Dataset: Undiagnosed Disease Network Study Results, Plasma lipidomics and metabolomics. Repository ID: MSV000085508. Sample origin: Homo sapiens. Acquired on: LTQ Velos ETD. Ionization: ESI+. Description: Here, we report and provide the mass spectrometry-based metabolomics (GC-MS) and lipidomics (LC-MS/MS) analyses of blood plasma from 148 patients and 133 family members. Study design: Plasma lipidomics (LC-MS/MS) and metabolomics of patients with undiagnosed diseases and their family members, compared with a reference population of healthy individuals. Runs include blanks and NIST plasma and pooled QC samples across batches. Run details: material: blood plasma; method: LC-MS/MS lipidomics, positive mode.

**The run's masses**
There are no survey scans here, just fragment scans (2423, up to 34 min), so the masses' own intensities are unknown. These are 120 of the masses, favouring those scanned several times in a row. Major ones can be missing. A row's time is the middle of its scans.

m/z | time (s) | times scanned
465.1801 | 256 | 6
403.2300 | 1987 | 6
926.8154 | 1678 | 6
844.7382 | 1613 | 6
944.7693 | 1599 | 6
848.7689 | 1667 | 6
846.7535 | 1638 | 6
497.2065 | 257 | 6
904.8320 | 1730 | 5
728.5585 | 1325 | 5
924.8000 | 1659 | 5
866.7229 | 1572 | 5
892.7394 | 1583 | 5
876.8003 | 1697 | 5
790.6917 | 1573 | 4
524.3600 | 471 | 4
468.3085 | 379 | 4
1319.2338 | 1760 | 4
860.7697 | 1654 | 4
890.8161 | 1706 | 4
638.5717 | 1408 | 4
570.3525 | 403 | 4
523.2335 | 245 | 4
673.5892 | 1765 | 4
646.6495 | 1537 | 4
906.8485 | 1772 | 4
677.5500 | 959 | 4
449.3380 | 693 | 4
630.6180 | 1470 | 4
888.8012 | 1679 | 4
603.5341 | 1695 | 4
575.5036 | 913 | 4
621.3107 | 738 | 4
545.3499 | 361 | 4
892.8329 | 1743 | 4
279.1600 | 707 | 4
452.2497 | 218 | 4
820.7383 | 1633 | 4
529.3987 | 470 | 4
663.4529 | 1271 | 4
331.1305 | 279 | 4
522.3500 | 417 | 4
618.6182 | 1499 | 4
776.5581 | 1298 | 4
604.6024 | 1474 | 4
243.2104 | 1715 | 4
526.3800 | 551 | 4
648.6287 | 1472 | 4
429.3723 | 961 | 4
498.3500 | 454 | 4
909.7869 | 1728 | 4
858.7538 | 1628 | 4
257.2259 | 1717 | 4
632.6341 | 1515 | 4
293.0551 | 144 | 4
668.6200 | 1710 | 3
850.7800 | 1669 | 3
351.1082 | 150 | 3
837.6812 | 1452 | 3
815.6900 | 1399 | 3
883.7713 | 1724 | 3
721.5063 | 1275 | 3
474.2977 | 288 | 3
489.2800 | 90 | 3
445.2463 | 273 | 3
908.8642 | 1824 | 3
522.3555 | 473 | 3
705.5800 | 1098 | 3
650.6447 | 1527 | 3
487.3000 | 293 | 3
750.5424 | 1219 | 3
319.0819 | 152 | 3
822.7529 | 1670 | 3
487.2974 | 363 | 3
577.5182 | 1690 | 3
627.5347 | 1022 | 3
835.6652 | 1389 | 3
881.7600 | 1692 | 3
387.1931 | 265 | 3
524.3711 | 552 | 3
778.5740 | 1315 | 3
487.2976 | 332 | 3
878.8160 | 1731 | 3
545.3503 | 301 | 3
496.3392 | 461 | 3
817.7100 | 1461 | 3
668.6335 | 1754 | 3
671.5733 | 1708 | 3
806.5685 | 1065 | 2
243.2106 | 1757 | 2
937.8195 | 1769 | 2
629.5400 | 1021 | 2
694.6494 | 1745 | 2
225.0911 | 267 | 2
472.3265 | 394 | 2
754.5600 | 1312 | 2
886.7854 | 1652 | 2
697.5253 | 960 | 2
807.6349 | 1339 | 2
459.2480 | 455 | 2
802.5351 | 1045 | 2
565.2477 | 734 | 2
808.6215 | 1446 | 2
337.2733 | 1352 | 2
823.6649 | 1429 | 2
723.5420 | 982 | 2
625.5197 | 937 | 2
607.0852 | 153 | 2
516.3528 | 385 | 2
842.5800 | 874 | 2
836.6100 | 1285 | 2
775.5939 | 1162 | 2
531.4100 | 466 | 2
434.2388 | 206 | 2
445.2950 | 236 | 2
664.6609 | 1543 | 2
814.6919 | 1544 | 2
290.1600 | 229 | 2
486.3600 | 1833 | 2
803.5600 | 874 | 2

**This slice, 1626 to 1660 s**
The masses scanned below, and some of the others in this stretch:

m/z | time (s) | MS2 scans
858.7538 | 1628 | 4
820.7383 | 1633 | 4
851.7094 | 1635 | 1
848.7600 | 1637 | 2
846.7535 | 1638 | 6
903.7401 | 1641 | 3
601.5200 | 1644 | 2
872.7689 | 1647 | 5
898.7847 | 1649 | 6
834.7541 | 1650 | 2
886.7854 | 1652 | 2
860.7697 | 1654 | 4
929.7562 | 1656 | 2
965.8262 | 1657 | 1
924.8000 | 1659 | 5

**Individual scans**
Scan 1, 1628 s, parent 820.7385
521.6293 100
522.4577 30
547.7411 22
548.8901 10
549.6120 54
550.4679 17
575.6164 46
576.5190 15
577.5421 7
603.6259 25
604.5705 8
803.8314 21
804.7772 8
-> Best ion formula, uncertain: C51H98NO6+.

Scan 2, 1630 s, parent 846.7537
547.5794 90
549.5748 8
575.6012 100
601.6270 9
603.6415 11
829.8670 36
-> Composition C53H100NO6+; not identified further. Likely class: Glycerolipids. This scan alone may not settle the call.
Peaks: m/z 601.6270 C42H81O+; m/z 547.5794 C38H75O+

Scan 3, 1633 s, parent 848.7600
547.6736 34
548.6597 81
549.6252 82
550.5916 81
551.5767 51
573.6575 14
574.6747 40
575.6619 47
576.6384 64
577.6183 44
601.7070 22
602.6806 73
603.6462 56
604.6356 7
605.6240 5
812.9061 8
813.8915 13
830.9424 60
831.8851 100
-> Composition C53H100NO6+; not identified further. What was isolated is the M+2 isotope of that ion.

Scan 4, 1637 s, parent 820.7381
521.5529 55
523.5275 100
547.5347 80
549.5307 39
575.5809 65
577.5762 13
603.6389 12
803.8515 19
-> Composition C51H98NO6+; not identified further. This scan alone may not settle the call.

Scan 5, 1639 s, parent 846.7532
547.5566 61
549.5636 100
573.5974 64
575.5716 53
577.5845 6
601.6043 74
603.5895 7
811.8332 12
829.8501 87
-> Composition C53H100NO6+; not identified further. This scan alone may not settle the call.

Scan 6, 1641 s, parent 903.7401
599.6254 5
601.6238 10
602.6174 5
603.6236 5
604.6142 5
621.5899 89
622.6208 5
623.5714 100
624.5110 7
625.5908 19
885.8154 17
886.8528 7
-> Composition C57H100NaO6+; not identified further. This scan alone may not settle the call.

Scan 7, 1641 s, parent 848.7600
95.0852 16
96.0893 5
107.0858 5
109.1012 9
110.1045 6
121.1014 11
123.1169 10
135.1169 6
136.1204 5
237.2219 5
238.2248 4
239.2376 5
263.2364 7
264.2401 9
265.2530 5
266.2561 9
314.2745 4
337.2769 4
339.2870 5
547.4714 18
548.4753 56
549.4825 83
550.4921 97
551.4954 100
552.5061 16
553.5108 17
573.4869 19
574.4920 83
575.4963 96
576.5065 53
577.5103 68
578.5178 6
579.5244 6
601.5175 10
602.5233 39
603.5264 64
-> Composition C53H100NO6+; not identified further. What was isolated is the M+2 isotope of that ion.

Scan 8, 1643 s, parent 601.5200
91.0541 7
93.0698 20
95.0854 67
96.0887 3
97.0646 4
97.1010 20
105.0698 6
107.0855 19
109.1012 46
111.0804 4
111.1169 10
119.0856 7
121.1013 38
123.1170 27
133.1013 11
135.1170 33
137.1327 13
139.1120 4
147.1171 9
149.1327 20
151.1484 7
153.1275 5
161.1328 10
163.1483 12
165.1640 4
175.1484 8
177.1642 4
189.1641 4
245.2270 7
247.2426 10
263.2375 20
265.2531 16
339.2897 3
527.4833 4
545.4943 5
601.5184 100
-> Ion C39H69O4+, likely [M+H-H2O]+ of C39H70O5; structure open.
Peaks: m/z 601.5184 C39H69O4+ precursor; m/z 545.4943 C36H65O3+; m/z 527.4833 C36H63O2+; m/z 339.2897 C21H39O3+; m/z 265.2531 C18H33O+; m/z 263.2375 C18H31O+; m/z 247.2426 C18H31+; m/z 245.2270 C18H29+; m/z 189.1641 C14H21+; m/z 177.1642 C13H21+; m/z 175.1484 C13H19+; m/z 165.1640 C12H21+; m/z 163.1483 C12H19+; m/z 161.1328 C12H17+; m/z 153.1275 C10H17O+; m/z 151.1484 C11H19+; m/z 149.1327 C11H17+; m/z 147.1171 C11H15+; m/z 139.1120 C9H15O+; m/z 137.1327 C10H17+; m/z 135.1170 C10H15+; m/z 133.1013 C10H13+; m/z 123.1170 C9H15+; m/z 121.1013 C9H13+; m/z 119.0856 C9H11+; m/z 111.1169 C8H15+; m/z 111.0804 C7H11O+; m/z 109.1012 C8H13+; m/z 107.0855 C8H11+; m/z 105.0698 C8H9+; m/z 97.1010 C7H13+; m/z 97.0646 C6H9O+; m/z 95.0854 C7H11+; m/z 93.0698 C7H9+; m/z 91.0541 C7H7+

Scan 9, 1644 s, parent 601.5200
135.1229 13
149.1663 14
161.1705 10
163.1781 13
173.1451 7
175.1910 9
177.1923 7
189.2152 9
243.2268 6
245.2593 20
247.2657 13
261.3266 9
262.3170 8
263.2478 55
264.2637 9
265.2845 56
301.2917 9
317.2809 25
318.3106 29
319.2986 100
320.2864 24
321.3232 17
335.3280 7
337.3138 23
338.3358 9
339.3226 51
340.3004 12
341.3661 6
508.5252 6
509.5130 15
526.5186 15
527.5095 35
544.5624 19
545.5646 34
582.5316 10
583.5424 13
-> Best ion formula, uncertain: C39H69O4+. This scan alone may not settle the call.

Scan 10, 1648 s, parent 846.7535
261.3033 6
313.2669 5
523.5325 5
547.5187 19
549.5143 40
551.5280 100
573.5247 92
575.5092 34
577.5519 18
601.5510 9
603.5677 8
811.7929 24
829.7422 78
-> Best ion formula, uncertain: C53H100NO6+.

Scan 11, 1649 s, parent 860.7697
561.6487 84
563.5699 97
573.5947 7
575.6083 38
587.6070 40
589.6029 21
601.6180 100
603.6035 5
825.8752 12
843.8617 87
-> Best ion formula, uncertain: C54H102NO6+. Some main peaks are unassigned, so the spectrum may be mixed.

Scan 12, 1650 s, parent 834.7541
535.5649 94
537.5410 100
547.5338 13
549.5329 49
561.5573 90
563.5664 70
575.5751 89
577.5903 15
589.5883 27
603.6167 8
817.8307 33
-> Best ion formula, uncertain: C52H100NO6+.

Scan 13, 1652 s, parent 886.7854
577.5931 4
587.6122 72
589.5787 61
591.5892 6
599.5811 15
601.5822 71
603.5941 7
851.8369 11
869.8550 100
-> Composition C56H104NO6+; not identified further. This scan alone may not settle the call.
Peaks: m/z 601.5822 C40H75NO2+•; m/z 591.5892 C43H75+; m/z 587.6122 C41H79O+; m/z 577.5931 C39H77O2+

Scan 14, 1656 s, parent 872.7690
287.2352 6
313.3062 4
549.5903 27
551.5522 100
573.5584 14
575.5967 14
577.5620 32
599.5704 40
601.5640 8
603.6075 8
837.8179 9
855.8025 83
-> Best ion formula, uncertain: C55H102NO6+.

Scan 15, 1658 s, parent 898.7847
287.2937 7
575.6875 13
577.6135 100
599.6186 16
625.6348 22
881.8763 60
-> Best ion formula, uncertain: C57H104NO6+.

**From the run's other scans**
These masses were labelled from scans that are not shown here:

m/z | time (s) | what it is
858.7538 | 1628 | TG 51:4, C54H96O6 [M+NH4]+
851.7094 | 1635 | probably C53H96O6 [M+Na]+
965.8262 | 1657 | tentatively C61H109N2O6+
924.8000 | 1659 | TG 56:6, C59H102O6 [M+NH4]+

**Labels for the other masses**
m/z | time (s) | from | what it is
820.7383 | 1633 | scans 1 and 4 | tentatively C51H98NO6+
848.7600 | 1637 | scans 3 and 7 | perhaps an isotope peak of C53H100NO6+
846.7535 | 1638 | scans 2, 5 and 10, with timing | probably [M+NH4]+ of the molecule that gives 851.7094 (C53H96O6)
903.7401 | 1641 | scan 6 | probably C57H100NaO6+
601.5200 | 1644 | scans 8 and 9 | probably C39H70O5 [M+H-H2O]+
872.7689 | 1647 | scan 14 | tentatively C55H102NO6+
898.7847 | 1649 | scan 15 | tentatively C57H104NO6+
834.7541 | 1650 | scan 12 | tentatively C52H100NO6+
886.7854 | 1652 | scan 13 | probably C56H104NO6+
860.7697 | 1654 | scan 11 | tentatively C54H102NO6+ (the spectrum may be mixed)
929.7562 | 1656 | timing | probably [M+Na]+ of the molecule that gives 924.8000 (TG 56:6)

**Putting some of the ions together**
- At 1635 s, 2 masses probably come from one molecule, C53H96O6: 851.7094 [M+Na]+ and 846.7535 [M+NH4]+.
- At 1659 s, 2 masses probably come from one molecule, TG 56:6 (C59H102O6): 924.8000 [M+NH4]+ and 929.7562 [M+Na]+.